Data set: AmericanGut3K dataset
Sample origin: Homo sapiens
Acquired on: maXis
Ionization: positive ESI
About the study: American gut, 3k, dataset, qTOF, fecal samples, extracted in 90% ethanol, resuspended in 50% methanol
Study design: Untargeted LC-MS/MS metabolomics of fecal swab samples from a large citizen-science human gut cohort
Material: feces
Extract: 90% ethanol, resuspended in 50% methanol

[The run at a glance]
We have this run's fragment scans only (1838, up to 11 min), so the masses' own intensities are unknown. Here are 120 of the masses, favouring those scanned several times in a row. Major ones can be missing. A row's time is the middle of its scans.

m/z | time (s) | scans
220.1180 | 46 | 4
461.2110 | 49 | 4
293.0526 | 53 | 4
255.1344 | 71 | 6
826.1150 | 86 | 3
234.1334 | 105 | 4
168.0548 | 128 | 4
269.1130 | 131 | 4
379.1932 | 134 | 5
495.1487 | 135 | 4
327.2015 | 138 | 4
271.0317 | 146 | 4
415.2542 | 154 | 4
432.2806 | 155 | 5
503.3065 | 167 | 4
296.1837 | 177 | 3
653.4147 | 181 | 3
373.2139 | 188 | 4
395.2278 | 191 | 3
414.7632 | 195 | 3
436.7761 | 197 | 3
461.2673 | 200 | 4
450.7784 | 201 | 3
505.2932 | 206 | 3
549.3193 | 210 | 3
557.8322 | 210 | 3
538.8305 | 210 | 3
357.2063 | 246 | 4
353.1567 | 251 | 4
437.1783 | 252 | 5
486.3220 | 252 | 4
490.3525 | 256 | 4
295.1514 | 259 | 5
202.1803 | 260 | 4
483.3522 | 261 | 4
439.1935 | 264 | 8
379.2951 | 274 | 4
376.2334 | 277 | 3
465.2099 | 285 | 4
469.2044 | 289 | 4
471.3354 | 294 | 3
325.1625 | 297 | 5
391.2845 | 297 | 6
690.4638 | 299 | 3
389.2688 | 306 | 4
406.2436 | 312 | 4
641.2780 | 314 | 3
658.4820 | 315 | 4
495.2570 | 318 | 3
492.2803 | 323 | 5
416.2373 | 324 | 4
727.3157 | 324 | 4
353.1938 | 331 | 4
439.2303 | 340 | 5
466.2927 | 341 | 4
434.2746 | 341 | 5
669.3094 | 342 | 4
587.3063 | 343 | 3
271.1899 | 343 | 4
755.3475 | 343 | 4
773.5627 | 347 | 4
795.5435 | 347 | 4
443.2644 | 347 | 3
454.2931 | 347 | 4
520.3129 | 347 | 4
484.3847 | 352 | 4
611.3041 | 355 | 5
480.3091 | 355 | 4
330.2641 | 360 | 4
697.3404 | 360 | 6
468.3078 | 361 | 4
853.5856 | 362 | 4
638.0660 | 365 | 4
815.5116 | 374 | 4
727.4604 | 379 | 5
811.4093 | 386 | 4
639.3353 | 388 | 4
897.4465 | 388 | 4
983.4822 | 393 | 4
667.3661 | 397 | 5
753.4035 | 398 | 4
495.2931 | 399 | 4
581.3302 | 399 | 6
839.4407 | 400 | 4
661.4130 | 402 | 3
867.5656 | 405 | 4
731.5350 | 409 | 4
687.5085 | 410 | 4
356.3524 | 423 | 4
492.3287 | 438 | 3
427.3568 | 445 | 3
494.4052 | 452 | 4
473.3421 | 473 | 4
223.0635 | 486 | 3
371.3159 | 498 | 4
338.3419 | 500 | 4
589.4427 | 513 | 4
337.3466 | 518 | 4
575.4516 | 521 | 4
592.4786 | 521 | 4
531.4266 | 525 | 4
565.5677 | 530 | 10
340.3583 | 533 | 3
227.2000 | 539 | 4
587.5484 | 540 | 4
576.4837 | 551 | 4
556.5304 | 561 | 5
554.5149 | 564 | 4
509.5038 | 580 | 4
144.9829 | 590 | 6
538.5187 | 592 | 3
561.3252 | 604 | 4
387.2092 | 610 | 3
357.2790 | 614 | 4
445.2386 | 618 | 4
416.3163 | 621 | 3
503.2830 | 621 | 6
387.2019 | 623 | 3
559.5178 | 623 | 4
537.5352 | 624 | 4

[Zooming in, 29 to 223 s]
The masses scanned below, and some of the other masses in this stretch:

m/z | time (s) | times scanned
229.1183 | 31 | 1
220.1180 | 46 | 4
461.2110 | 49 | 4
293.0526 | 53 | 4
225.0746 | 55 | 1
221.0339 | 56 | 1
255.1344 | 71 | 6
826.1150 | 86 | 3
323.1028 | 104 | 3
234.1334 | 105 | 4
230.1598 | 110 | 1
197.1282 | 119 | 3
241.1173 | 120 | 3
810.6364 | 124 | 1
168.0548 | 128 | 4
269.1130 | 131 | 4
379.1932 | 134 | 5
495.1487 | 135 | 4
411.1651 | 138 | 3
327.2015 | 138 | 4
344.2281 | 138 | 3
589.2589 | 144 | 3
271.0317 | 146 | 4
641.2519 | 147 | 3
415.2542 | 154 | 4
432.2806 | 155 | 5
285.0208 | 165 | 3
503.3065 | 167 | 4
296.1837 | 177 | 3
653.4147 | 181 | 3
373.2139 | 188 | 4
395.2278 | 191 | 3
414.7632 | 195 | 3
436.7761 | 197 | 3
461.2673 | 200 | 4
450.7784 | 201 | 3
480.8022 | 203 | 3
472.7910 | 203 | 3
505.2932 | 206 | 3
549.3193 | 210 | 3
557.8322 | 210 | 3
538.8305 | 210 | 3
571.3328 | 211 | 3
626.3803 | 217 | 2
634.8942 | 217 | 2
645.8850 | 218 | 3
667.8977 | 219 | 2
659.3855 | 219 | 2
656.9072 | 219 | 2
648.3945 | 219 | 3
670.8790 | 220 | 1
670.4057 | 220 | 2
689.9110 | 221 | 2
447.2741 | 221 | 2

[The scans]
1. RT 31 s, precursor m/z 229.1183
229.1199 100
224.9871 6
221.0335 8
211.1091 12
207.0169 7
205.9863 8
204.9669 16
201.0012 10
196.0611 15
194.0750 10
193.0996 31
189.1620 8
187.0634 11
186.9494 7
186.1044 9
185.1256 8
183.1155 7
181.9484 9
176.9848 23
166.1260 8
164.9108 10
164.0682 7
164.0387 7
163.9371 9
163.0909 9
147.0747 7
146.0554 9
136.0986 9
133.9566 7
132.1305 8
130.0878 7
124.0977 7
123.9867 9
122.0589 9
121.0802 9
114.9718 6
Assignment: Ion formula probably C10H17N2O4+. A better scan would help confirm this.

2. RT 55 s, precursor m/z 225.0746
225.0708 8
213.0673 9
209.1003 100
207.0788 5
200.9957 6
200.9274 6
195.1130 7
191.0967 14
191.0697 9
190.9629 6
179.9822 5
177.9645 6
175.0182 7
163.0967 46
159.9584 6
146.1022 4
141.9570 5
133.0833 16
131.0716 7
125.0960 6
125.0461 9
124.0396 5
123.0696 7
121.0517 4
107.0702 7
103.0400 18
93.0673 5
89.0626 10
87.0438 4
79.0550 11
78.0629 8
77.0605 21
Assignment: Fragments with one fitting formula: 107.0702 C4H11O3+, 103.0400 C4H7O3+, 79.0550 C6H7+, 77.0605 C3H9O2+.

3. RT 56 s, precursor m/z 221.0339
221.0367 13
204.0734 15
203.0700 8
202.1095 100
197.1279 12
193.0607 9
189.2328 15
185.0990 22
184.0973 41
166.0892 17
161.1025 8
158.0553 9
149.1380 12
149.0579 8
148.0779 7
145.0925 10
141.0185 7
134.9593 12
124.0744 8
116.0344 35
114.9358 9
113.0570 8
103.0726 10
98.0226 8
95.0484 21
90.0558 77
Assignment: Fragments with one fitting formula: 116.0344 C4H6NO3+, 90.0558 C3H8NO2+.

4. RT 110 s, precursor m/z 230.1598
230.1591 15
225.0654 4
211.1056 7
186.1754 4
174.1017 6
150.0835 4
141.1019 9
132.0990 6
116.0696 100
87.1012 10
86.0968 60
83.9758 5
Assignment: Unknown.

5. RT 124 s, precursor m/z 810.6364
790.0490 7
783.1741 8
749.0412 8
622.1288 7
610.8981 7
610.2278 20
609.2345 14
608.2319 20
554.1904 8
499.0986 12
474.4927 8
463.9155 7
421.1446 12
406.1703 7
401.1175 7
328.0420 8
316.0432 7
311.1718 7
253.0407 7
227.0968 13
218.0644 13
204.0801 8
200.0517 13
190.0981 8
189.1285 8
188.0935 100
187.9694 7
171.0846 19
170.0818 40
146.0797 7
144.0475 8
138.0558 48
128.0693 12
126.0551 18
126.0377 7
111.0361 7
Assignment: Fragments with one fitting formula: 170.0818 C8H12NO3+, 138.0558 C7H8NO2+.

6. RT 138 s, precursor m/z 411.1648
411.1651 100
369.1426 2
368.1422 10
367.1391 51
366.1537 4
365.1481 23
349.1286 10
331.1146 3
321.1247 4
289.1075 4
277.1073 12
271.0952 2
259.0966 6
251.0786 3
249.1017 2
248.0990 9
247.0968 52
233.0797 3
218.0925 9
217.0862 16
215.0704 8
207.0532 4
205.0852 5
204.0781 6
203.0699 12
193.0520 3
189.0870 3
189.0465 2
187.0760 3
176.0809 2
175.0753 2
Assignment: Ion formula probably C20H27O9+. (p = 0.59).
Peaks: m/z 175.0753 C11H11O2+ | m/z 187.0760 C12H11O2+ | m/z 203.0699 C12H11O3+ | m/z 204.0781 C12H12O3+• | m/z 205.0852 C12H13O3+ | m/z 215.0704 C13H11O3+ (loss of C7H16O6) | m/z 217.0862 C13H13O3+ (loss of C7H14O6) | m/z 218.0925 C13H14O3+• | m/z 233.0797 C13H13O4+ (loss of C7H14O5) | m/z 247.0968 C14H15O4+ (loss of C6H12O5) | m/z 259.0966 C15H15O4+ (loss of C5H12O5) | m/z 277.1073 C15H17O5+ (loss of C5H10O4) | m/z 289.1075 C16H17O5+ (loss of C4H10O4) | m/z 349.1286 C18H21O7+ (loss of C2H6O2) | m/z 367.1391 C18H23O8+ (loss of C2H4O) | m/z 411.1651 C20H27O9+ (precursor)
Ranked candidates for C20H26O9 [M+H]+: 7-O-Methylaloesinol, COc1cc(C)c2c(=O)cc(CC(C)O)oc2c1C1OC(CO)C(O)C(O)C1O 10% | COc1cc2oc(CC(C)O)cc(=O)c2c(C)c1C1OC(CO)C(O)C(O)C1O 7% | none of these 83%

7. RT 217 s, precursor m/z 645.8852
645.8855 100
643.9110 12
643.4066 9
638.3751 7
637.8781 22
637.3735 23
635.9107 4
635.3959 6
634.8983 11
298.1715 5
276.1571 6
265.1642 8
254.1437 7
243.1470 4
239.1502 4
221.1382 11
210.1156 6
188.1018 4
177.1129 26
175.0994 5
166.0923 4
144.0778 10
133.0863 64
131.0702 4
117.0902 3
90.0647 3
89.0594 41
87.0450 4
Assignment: Fragments with one fitting formula: 89.0594 C4H9O2+, 87.0450 C4H7O2+.

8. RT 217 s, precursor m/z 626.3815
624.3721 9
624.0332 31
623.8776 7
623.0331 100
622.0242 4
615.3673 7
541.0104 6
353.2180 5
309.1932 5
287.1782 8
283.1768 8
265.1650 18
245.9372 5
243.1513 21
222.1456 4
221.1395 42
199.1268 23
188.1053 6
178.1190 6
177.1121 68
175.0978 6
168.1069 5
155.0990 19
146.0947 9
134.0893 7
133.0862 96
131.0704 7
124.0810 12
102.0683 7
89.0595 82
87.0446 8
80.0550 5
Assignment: Fragments with one fitting formula: 89.0595 C4H9O2+, 87.0446 C4H7O2+.

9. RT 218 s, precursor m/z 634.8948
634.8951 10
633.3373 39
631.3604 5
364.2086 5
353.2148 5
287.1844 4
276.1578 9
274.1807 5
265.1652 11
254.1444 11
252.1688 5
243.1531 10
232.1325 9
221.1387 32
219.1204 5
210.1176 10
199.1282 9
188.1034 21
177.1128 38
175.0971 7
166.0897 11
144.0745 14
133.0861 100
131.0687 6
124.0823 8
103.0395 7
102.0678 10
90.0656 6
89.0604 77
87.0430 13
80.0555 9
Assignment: Fragments with one fitting formula: 103.0395 C4H7O3+, 89.0604 C4H9O2+.

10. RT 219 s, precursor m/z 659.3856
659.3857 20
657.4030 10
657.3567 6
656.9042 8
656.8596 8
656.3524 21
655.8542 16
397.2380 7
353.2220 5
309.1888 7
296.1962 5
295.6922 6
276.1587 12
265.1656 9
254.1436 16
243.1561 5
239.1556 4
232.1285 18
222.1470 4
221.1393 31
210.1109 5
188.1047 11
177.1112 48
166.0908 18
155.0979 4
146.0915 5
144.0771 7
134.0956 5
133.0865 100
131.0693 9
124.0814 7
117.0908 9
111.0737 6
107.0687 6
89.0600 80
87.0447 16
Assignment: Ion formula probably C32H51N8O7+. The call may need more than this one scan. (p = 0.57).
Peaks: m/z 87.0447 C4H7O2+ | m/z 117.0908 C6H13O2+ | m/z 134.0956 C9H12N+ | m/z 144.0771 C5H10N3O2+ | m/z 146.0915 C5H12N3O2+ | m/z 222.1470 C9H16N7+ | m/z 232.1285 C9H18N3O4+ | m/z 239.1556 C16H19N2+ | m/z 243.1561 C9H19N6O2+ | m/z 276.1587 C16H22NO3+ | m/z 296.1962 C15H26N3O3+ | m/z 309.1888 C10H25N6O5+ | m/z 659.3857 C32H51N8O7+ (precursor)
Ranked candidates for C32H50N8O7 [M+H]+: CC(C)CC(NC(=O)C(Cc1cnc[nH]1)NC(=O)C(N)C(C)C)C(=O)N1CCCC1C(=O)N1CCCC1C(=O)N1CCCC1C(=O)O 18% | CCC(C)C(NC(=O)C(Cc1cnc[nH]1)NC(=O)C(N)C(C)C)C(=O)N1CCCC1C(=O)N1CCCC1C(=O)N1CCCC1C(=O)O (in silico) 3% | none of these 79%

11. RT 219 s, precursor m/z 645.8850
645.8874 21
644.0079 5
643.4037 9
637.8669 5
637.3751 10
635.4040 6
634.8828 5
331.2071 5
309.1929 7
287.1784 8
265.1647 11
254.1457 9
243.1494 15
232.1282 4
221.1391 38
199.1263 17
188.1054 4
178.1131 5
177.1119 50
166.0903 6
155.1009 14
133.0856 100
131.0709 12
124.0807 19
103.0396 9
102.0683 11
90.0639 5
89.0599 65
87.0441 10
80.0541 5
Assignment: Fragments with one fitting formula: 131.0709 C6H11O3+, 103.0396 C4H7O3+, 89.0599 C4H9O2+, 87.0441 C4H7O2+.

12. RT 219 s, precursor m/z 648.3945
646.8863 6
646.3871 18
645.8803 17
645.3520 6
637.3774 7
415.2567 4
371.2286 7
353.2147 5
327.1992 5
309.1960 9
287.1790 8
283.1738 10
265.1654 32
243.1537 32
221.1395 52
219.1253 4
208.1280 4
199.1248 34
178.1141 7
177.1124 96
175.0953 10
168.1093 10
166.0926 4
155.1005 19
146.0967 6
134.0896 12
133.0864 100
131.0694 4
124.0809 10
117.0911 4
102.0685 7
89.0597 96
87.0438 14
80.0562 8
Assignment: Ion formula probably C32H58NO12+. A better scan would help confirm this. (p = 0.81).
Peaks: m/z 87.0438 C4H7O2+ | m/z 89.0597 C4H9O2+ | m/z 117.0911 C6H13O2+ | m/z 131.0694 C6H11O3+ | m/z 146.0967 C10H12N+ | m/z 221.1395 C10H21O5+ | m/z 265.1654 C12H25O6+ | m/z 283.1738 C12H27O7+ | m/z 287.1790 C22H23+ | m/z 371.2286 C16H35O9+

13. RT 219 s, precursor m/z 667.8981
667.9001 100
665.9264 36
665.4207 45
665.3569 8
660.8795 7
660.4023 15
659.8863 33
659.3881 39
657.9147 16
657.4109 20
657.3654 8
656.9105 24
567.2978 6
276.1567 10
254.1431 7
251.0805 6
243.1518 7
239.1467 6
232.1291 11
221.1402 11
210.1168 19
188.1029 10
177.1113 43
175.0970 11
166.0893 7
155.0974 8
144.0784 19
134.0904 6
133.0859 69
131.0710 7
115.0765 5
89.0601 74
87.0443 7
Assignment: Fragments with one fitting formula: 131.0710 C6H11O3+, 89.0601 C4H9O2+, 87.0443 C4H7O2+.

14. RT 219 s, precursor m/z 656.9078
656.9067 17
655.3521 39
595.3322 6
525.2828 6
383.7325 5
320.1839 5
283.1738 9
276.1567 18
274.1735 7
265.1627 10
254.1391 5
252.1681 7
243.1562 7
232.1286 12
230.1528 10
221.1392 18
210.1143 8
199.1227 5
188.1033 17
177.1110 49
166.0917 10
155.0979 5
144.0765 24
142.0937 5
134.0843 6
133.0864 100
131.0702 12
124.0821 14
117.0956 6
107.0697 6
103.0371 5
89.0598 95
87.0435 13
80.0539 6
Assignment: Fragments with one fitting formula: 144.0765 C5H10N3O2+, 107.0697 C4H11O3+, 89.0598 C4H9O2+, 87.0435 C4H7O2+.

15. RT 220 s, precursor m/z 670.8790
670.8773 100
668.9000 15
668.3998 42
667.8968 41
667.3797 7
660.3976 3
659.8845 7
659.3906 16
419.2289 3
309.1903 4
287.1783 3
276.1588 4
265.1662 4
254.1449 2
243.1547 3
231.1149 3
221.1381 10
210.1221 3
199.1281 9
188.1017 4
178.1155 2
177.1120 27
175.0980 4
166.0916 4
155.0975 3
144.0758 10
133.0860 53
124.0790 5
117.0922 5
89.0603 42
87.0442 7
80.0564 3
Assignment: Fragments with one fitting formula: 144.0758 C5H10N3O2+, 89.0603 C4H9O2+, 87.0442 C4H7O2+.

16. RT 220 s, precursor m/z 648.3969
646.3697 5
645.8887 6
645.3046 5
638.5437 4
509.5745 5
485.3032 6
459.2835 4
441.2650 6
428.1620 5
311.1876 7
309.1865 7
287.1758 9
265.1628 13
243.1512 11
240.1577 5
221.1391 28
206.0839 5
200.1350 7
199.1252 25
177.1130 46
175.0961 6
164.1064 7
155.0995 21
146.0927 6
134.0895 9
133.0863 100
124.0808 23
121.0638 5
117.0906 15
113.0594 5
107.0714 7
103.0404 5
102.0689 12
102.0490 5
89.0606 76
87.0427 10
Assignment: Ion formula probably C32H58NO12+. A better scan would help confirm this. (p = 0.81).
Peaks: m/z 89.0606 C4H9O2+ | m/z 113.0594 C6H9O2+ | m/z 117.0906 C6H13O2+ | m/z 121.0638 C8H9O+ | m/z 164.1064 C10H14NO+ | m/z 175.0961 C8H15O4+ | m/z 221.1391 C10H21O5+ | m/z 309.1865 C21H25O2+

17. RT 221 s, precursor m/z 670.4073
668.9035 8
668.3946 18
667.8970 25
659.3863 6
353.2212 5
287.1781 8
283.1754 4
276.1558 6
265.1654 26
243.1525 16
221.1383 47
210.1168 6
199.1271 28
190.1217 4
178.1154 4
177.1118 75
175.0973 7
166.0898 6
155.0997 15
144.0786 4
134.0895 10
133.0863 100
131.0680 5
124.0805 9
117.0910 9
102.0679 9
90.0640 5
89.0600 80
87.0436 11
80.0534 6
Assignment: Fragments with one fitting formula: 89.0600 C4H9O2+, 87.0436 C4H7O2+.

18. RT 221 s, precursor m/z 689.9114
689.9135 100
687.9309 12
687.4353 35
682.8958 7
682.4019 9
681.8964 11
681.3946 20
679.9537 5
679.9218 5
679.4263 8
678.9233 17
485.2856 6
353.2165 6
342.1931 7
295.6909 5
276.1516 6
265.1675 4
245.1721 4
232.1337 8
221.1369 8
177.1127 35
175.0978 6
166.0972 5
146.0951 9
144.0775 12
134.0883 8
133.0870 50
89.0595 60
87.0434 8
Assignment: Fragments with one fitting formula: 166.0972 C8H12N3O+, 89.0595 C4H9O2+, 87.0434 C4H7O2+.

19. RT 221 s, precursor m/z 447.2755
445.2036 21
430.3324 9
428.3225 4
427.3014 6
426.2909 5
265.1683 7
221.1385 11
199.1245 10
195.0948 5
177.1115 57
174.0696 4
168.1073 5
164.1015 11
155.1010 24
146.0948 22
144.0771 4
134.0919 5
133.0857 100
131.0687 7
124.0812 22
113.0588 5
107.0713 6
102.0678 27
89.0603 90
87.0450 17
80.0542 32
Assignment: Ion formula probably C26H39O6+. A better scan would help confirm this. (p = 0.77).
Peaks: m/z 87.0450 C4H7O2+ | m/z 107.0713 C4H11O3+ | m/z 113.0588 C6H9O2+

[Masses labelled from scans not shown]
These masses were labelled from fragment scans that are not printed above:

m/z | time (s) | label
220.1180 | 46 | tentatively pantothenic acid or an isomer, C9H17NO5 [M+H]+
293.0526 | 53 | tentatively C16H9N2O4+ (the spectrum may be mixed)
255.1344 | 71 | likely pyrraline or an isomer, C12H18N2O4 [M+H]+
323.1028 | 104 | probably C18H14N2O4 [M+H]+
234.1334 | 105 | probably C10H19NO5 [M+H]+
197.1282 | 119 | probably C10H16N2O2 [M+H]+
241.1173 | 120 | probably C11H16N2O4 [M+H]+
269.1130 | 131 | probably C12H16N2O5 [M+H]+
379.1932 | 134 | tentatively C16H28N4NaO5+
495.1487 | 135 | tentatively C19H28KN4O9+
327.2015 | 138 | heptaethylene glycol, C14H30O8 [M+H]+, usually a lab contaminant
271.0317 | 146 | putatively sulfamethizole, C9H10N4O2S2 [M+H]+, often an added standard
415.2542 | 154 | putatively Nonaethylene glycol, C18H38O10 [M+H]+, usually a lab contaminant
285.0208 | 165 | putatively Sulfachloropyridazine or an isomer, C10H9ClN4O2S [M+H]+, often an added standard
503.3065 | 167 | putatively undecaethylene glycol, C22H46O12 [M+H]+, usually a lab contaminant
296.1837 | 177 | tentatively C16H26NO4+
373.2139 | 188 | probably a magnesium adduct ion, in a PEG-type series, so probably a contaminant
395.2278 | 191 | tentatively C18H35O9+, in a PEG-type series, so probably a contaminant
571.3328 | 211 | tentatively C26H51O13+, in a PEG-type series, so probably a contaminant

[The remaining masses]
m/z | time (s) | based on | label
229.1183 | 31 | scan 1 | tentatively C10H17N2O4+
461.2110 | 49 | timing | probably [2M+Na]+ of the molecule that gives 220.1180 (tentatively pantothenic acid or an isomer)
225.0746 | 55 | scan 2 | unknown
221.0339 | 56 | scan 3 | unknown
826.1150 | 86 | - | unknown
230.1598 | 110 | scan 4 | unknown
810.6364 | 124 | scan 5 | unknown
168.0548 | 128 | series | likely an ethoxylated polymer, one of a series with steps of C2H4O
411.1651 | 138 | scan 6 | tentatively C20H27O9+
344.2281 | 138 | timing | probably [M+NH4]+ of the molecule that gives 327.2015 (heptaethylene glycol), usually a lab contaminant
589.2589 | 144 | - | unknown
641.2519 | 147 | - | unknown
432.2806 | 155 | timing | probably [M+NH4]+ of the molecule that gives 415.2542 (putatively Nonaethylene glycol), usually a lab contaminant
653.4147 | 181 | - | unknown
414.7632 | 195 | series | likely an ethoxylated polymer, one of a series with steps of C2H4O
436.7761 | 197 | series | likely an ethoxylated polymer, one of a series with steps of C2H4O
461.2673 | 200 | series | likely an ethoxylated polymer, one of a series with steps of C2H4O
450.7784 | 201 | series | likely an ethoxylated polymer, one of a series with steps of C2H4O
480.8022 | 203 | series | likely an ethoxylated polymer, one of a series with steps of C2H4O
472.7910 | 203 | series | likely an ethoxylated polymer, one of a series with steps of C2H4O
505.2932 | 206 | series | likely an ethoxylated polymer, one of a series with steps of C2H4O
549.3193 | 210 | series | likely an ethoxylated polymer, one of a series with steps of C2H4O
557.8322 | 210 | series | likely an ethoxylated polymer, one of a series with steps of C2H4O
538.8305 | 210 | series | likely an ethoxylated polymer, one of a series with steps of C2H4O
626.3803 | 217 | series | likely an ethoxylated polymer, one of a series with steps of C2H4O
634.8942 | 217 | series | likely an ethoxylated polymer, one of a series with steps of C2H4O
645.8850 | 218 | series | likely an ethoxylated polymer, one of a series with steps of C2H4O
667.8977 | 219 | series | likely an ethoxylated polymer, one of a series with steps of C2H4O
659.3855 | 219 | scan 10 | tentatively C32H51N8O7+
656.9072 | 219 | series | likely an ethoxylated polymer, one of a series with steps of C2H4O
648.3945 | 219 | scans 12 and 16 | tentatively C32H58NO12+, in a PEG-type series, so probably a contaminant
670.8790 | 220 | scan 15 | unknown
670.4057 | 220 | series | likely an ethoxylated polymer, one of a series with steps of C2H4O
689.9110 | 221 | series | likely an ethoxylated polymer, one of a series with steps of C2H4O
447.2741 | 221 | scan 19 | tentatively C26H39O6+, in a PEG-type series, so probably a contaminant

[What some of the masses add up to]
- At 46 s, 2 masses probably come from one molecule, tentatively pantothenic acid or an isomer (C9H17NO5): 220.1180 [M+H]+ and 461.2110 [2M+Na]+.
- At 138 s, 2 masses probably come from one molecule, heptaethylene glycol (C14H30O8), usually a lab contaminant: 327.2015 [M+H]+ and 344.2281 [M+NH4]+.
- At 154 s, 2 masses probably come from one molecule, putatively Nonaethylene glycol (C18H38O10), usually a lab contaminant: 415.2542 [M+H]+ and 432.2806 [M+NH4]+.